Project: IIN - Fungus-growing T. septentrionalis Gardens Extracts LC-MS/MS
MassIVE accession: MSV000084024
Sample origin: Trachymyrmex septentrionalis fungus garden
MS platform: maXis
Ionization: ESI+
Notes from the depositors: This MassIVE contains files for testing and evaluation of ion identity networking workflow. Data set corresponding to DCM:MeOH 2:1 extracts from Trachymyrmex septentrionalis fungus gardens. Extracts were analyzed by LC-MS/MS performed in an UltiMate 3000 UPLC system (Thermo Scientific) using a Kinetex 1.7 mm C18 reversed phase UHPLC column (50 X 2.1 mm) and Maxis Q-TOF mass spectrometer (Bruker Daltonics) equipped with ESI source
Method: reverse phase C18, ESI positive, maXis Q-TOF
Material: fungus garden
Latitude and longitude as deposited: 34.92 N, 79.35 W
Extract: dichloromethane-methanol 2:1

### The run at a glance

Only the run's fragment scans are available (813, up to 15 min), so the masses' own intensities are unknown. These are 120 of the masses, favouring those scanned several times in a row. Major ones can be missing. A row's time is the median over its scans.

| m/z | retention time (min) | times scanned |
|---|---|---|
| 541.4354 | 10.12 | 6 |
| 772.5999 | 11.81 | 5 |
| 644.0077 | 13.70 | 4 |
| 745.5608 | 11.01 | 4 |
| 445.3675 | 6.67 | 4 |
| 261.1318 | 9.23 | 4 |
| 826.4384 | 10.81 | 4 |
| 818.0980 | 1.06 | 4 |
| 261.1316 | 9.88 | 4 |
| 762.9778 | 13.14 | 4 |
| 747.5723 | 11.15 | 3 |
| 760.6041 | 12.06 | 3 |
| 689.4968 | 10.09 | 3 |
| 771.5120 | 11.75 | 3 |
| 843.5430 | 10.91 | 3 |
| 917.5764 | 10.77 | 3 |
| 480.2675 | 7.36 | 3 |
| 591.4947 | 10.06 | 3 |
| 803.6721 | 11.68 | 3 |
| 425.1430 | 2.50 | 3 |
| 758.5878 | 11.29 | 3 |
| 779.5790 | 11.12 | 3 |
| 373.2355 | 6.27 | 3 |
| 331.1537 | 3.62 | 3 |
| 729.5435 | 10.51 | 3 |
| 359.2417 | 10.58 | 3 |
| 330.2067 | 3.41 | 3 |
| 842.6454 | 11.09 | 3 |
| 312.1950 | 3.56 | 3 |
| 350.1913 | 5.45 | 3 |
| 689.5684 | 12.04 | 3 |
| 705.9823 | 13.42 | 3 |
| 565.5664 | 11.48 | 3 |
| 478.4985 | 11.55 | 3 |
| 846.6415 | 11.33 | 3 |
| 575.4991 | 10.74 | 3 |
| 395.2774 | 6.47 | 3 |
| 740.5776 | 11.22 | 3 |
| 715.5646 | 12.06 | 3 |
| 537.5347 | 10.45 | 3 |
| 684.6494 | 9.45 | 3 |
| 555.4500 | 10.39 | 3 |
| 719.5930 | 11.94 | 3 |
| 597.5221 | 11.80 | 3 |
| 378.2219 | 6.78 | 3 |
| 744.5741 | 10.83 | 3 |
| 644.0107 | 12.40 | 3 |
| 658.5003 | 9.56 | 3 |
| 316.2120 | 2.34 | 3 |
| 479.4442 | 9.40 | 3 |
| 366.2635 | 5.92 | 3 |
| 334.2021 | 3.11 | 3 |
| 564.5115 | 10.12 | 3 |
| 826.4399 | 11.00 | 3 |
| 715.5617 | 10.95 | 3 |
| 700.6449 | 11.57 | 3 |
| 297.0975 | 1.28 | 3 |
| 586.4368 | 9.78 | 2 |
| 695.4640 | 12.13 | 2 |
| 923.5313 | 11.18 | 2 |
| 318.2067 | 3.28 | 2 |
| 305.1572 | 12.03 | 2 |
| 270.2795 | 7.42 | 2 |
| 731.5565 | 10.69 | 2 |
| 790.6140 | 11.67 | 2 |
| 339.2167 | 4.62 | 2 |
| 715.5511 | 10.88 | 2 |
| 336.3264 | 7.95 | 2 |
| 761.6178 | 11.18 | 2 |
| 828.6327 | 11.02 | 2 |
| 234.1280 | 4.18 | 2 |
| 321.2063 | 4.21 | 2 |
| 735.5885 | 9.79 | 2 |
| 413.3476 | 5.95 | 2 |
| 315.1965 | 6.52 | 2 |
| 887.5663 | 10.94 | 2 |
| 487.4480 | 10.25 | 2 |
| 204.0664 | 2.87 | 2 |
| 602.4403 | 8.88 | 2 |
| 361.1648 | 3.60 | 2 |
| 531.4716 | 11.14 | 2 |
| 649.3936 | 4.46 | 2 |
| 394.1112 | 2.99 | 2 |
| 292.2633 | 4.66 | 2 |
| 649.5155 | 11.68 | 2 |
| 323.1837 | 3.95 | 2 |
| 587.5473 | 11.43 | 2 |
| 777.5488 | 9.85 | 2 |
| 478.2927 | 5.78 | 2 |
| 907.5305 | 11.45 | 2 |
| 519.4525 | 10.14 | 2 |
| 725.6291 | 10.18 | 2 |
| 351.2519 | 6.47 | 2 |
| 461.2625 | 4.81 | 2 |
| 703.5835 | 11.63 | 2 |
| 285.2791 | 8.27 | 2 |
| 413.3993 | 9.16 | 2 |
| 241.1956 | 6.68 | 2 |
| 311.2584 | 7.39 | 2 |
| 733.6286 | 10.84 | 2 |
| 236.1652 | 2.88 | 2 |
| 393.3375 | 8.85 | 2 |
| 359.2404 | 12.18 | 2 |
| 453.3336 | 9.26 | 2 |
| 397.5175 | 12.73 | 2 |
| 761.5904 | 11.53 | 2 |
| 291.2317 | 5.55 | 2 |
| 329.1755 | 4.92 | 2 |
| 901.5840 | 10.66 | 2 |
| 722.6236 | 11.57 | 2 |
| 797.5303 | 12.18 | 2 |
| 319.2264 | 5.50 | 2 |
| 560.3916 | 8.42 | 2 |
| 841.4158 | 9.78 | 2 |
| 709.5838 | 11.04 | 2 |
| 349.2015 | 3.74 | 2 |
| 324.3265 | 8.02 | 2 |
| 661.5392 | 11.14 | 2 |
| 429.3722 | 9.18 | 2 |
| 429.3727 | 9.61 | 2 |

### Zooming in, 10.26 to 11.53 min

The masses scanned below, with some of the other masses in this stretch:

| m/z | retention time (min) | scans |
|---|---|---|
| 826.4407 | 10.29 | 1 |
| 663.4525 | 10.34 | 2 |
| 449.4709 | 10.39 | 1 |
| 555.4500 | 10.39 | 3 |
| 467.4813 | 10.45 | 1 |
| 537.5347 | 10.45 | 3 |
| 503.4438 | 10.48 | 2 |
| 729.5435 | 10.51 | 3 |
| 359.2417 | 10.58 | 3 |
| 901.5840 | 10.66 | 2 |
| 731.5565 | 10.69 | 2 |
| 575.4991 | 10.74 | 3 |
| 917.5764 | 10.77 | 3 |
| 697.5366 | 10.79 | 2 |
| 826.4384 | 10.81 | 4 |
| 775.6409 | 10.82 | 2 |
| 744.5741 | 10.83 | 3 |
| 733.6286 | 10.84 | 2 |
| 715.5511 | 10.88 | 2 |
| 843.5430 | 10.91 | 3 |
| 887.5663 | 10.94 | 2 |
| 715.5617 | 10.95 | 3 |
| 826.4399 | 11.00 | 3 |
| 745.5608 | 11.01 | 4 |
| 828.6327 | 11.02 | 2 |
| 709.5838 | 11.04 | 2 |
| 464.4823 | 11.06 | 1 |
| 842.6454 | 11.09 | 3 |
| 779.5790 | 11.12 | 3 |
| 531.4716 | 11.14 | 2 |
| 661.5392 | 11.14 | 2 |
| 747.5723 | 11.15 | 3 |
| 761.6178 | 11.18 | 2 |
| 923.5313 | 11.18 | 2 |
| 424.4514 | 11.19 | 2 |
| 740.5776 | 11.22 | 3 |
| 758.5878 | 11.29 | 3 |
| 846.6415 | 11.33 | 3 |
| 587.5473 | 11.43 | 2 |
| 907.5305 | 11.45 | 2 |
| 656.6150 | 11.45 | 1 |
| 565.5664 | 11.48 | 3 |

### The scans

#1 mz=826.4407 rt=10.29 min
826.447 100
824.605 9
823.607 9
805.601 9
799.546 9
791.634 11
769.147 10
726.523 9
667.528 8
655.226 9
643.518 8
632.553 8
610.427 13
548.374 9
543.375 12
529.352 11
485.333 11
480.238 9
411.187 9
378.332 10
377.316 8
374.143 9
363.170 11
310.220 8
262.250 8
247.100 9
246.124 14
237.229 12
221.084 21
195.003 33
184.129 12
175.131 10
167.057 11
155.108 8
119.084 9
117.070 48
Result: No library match. No formula scored well. Small ions: 155.108 C9H15O2+, 117.070 C9H9+.

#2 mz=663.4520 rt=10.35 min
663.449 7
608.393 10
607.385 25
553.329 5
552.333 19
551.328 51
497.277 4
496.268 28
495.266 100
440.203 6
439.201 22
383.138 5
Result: C42H63O4P, seen as [M+H]+. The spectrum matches Tris(2,4-di-tert-butylphenyl)phosphate, CC(C)(C)c1ccc(OP(=O)(Oc2ccc(C(C)(C)C)cc2C(C)(C)C)Oc2ccc(C(C)(C)C)cc2C(C)(C)C)c(C(C)(C)C)c1 (MSI level 2). A positional isomer or stereoisomer could give the same spectrum. Compound class: Organic phosphoric acids and derivatives.
Peaks:
- 383.138: C22H24O4P+
- 439.201: C26H32O4P+
- 495.266: C30H40O4P+
- 497.277: C30H42O4P+
- 551.328: C34H48O4P+
- 663.449: C42H64O4P+ (precursor)

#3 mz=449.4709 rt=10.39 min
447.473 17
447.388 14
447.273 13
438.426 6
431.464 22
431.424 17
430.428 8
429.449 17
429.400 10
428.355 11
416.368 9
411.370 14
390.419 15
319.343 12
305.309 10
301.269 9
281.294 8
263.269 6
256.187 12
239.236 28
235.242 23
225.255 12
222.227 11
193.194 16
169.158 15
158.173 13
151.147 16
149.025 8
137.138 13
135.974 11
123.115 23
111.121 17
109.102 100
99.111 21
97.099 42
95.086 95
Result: Ion formula probably C31H61O+. (p = 0.76).
Peaks:
- 95.086: C7H11+
- 109.102: C8H13+
- 151.147: C11H19+
- 169.158: C11H21O+
- 193.194: C14H25+
- 235.242: C17H31+
- 239.236: C16H31O+
- 431.464: C31H59+

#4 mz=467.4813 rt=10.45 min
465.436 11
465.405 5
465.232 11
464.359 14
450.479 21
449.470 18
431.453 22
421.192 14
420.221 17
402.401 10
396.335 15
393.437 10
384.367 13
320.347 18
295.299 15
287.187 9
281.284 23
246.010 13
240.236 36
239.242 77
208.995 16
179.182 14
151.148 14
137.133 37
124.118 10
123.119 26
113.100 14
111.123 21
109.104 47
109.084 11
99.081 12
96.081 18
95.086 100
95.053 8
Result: Ion formula probably C31H63O2+. Some main peaks are unassigned, so the spectrum may be mixed.

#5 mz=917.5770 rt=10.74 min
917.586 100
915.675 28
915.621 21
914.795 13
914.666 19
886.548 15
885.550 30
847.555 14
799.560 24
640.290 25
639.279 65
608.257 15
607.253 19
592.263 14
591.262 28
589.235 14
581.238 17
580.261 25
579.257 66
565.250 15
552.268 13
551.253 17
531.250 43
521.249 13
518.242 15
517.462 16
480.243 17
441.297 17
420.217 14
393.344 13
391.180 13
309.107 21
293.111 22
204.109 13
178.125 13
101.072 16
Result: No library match. No formula scored well. Precursor loses CH4O to 885.550. Small ions: 101.072 C4H9N2O+.

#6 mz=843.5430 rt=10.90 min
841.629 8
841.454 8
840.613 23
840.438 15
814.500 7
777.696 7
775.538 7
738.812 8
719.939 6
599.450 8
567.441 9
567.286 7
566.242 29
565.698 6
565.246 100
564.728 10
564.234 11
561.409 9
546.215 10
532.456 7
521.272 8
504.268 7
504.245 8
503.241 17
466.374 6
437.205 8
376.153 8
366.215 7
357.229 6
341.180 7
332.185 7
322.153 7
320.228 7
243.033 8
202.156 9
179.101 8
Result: Ion formula probably C53H71N4O5+. (p = 0.57).
Peaks:
- 179.101: C6H15N2O4+
- 202.156: C9H20N3O2+
- 322.153: C19H20N3O2+
- 332.185: C19H26NO4+
- 341.180: C15H25N4O5+
- 366.215: C22H28N3O2+
- 376.153: C23H22NO4+
- 504.268: C33H34N3O2+
- 565.246: C33H33N4O5+
- 775.538: C51H71N2O4+
Ranked candidates for C53H70N4O5 [M+H]+:
- C=CC1=C(C)c2cc3[nH]c(c4c5[nH]c(cc6nc(cc1n2)C(C)=C6CC)c(C)c5C(=O)OC4=O)C(CCC(=O)OCC=C(C)CCCC(C)CCCC(C)CCCC(C)C)C3C 38%
- something else 62%

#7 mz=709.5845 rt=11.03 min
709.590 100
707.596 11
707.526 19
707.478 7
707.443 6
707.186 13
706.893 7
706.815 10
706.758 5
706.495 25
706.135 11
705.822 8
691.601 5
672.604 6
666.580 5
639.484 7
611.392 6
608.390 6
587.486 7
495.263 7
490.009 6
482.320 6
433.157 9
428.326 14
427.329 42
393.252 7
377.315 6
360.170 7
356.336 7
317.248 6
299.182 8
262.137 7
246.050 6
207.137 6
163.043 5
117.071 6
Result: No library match. No formula scored well. Precursor loses HNCO to 666.580. Small ions: 117.071 C9H9+.

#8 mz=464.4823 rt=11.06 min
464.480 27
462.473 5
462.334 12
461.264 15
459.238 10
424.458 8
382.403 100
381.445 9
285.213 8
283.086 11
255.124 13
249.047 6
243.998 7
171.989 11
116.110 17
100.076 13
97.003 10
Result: Ion formula probably C31H62NO+. This scan alone may not settle the call. (p = 0.69).
Peaks:
- 100.076: C5H10NO+
- 381.445: C27H57+
- 382.403: C25H52NO+
- 464.480: C31H62NO+ (precursor)

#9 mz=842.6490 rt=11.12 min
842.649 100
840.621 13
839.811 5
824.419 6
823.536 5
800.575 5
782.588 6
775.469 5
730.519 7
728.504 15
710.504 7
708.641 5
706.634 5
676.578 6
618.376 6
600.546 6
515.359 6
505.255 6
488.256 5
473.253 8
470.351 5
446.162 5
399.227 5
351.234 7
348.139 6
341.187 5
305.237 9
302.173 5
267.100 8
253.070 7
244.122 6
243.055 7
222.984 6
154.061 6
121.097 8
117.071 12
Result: Tentatively the lipid HexCer 45:6;O3 (C51H89NO9, [M+H-H2O]+). (p = 0.69).
Peaks:
- 253.070: C12H13O6+
- 267.100: C17H15O3+
- 302.173: C18H24NO3+
- 341.187: C25H25O+
- 351.234: C24H31O2+
- 470.351: C26H48NO6+
- 473.253: C27H37O7+
- 515.359: C28H51O8+
- 676.578: C49H74N+
- 706.634: C44H84NO5+
- 728.504: C43H70NO8+
- 730.519: C43H72NO8+
- 782.588: C48H80NO7+
- 842.649: C51H88NO8+ (precursor)

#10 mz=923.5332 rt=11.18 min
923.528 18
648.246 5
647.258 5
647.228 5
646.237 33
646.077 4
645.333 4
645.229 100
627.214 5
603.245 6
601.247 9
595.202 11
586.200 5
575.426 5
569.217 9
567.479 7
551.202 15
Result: Ion formula probably C55H72N4NaO7+. This ion alone may not settle the call. (p = 0.68).
Peaks:
- 586.200: C35H28N3O6+
- 601.247: C36H33N4O5+
- 627.214: C36H32N2NaO7+
- 923.528: C55H72N4NaO7+ (precursor)

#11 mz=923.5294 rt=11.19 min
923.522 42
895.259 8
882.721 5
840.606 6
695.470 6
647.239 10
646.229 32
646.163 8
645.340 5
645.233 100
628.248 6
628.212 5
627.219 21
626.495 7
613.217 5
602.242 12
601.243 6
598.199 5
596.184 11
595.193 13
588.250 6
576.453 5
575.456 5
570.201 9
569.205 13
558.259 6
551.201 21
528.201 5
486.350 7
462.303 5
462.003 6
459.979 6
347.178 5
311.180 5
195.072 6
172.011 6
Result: Ion formula probably C55H72N4NaO7+.

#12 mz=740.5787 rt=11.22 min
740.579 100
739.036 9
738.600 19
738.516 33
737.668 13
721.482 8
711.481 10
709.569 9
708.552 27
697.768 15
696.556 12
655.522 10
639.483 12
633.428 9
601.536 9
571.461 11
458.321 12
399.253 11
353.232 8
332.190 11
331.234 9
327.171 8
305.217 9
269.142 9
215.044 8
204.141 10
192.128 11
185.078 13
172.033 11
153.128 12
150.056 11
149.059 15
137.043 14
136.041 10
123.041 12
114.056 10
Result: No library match. No formula scored well. Precursor loses CH4O to 708.552. Small ions: 153.128 C10H17O+, 114.056 C5H8NO2+.

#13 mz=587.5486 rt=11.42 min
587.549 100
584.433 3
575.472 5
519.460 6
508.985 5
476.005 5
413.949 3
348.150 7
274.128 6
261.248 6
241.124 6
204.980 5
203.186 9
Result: Ion formula probably C36H72N2NaO2+. This ion alone may not settle the call.

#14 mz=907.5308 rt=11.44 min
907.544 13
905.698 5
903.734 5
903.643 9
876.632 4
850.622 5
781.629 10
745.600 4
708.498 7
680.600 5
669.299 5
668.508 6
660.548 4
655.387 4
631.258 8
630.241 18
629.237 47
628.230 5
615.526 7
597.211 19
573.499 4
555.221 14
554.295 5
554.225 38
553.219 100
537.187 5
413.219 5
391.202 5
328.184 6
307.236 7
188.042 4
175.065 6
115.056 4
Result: Ion formula probably C55H72N4NaO6+. This scan alone may not settle the call. (p = 0.71).
Peaks:
- 188.042: C7H7N3NaO2+
- 328.184: C13H27N3NaO5+
- 537.187: C32H26N4NaO3+
- 554.295: C32H41N3NaO4+
- 597.211: C34H30N4NaO5+
- 631.258: C37H35N4O6+
- 907.544: C55H72N4NaO6+ (precursor)
Ranked candidates for C55H72N4O6 [M+Na]+:
- Pheophytin-b, C=Cc1c(C)c2cc3nc(c4c5[nH]c(cc6nc(cc1[nH]2)C(C=O)=C6CC)c(C)c5C(=O)C4C(=O)OC)C(CCC(=O)OCC=C(C)CCCC(C)CCCC(C)CCCC(C)C)C3C 15%
- C=CC1=C(C)C2=NC1=CC1=NC(=CC3=NC4=C(C5=NC(=C2)C(C)C5CC(O)C(=O)OCC=C(C)CCCC(C)CCCC(C)CCCC(C)C)C(C(=O)OC)C(=O)C4=C3C)C(CC)=C1C 3%
- something else 82%

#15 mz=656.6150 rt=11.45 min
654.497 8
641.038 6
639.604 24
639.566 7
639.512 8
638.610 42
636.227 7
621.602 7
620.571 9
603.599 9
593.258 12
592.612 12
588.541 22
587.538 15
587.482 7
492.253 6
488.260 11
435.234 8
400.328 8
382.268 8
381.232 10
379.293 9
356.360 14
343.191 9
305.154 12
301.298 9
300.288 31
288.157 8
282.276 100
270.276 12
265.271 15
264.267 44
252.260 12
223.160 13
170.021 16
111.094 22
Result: Ion formula probably C40H82NO5+. Some main peaks are unassigned, so the spectrum may be mixed.

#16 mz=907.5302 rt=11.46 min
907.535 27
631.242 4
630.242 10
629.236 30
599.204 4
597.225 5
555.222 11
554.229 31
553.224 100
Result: Ion formula probably C55H72N4NaO6+. (p = 0.51).
Ranked candidates for C55H72N4O6 [M+Na]+:
- Pheophytin-b, C=Cc1c(C)c2cc3nc(c4c5[nH]c(cc6nc(cc1[nH]2)C(C=O)=C6CC)c(C)c5C(=O)C4C(=O)OC)C(CCC(=O)OCC=C(C)CCCC(C)CCCC(C)CCCC(C)C)C3C 12%
- something else 88%

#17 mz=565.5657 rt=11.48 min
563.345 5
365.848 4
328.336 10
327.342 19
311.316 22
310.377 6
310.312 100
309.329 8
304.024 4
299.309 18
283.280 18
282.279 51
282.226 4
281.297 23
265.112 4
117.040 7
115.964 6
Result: Likely N-[2-(hexadecanoylamino)ethyl]octadecanamide, CCCCCCCCCCCCCCCCCC(=O)NCCNC(=O)CCCCCCCCCCCCCCC or a close isomer (C36H72N2O2, [M+H]+). (p = 0.74). Likely class: Fatty Acyls. This scan alone may not settle the call.
Peaks:
- 281.297: C18H37N2+
- 282.279: C18H36NO+
- 309.329: C20H41N2+
- 310.312: C20H40NO+

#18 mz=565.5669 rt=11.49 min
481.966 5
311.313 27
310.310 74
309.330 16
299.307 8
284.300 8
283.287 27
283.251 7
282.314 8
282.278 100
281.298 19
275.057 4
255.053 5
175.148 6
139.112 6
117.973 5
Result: Tentatively N-[2-(hexadecanoylamino)ethyl]octadecanamide, CCCCCCCCCCCCCCCCCC(=O)NCCNC(=O)CCCCCCCCCCCCCCC or a related isomer (C36H72N2O2, [M+H]+). (p = 0.62).
Peaks:
- 139.112: C9H15O+
- 175.148: C13H19+
- 282.278: C18H36NO+
- 282.314: C19H40N+
- 299.307: C18H39N2O+
- 310.310: C20H40NO+

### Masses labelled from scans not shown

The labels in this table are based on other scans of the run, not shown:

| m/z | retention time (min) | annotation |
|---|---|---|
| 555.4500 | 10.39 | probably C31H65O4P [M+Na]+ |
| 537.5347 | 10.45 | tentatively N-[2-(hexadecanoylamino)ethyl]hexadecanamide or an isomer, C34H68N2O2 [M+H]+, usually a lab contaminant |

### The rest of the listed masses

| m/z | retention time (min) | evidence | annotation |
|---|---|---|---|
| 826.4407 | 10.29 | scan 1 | unassigned |
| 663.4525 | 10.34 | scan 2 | putatively Tris(2,4-di-tert-butylphenyl)phosphate, C42H63O4P [M+H]+, usually a lab contaminant |
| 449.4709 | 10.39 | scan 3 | tentatively C31H61O+ |
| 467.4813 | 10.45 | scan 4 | tentatively C31H63O2+ (the spectrum may be mixed) |
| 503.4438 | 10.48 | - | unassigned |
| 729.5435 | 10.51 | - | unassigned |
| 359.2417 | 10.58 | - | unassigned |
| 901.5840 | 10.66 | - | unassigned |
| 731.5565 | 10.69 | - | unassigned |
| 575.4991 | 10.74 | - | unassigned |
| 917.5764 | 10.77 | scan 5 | unassigned |
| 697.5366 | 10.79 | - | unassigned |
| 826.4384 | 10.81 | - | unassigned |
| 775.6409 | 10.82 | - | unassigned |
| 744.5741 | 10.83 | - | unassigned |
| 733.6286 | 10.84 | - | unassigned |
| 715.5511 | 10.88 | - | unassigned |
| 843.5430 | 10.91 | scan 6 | tentatively C53H71N4O5+ |
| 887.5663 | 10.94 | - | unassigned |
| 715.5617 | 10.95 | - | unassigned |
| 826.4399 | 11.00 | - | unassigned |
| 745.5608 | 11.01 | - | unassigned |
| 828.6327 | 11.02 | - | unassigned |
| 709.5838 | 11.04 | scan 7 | unassigned |
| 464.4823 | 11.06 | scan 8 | tentatively C31H62NO+ |
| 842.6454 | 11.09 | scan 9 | tentatively HexCer 45:6;O3, C51H89NO9 [M+H-H2O]+ |
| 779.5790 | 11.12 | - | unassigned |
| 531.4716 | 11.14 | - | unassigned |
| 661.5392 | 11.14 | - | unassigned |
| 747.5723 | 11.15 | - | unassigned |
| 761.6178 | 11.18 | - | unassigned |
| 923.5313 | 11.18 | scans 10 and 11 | tentatively C55H72N4NaO7+ |
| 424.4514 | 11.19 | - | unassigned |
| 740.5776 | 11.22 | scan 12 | unassigned |
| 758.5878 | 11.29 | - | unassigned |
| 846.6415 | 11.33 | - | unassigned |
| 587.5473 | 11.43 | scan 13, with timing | probably [M+Na]+ of the molecule that gives 565.5664 (likely N-[2-(hexadecanoylamino)ethyl]octadecanamide or an isomer), usually a lab contaminant |
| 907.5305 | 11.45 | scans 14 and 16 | tentatively C55H72N4NaO6+ |
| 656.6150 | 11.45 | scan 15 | tentatively C40H82NO5+ (the spectrum may be mixed) |
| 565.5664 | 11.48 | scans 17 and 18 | likely N-[2-(hexadecanoylamino)ethyl]octadecanamide or an isomer, C36H72N2O2 [M+H]+, usually a lab contaminant |

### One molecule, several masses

- At 11.48 min, 2 masses probably come from one molecule, likely N-[2-(hexadecanoylamino)ethyl]octadecanamide or an isomer (C36H72N2O2), usually a lab contaminant: 565.5664 [M+H]+ and 587.5473 [M+Na]+.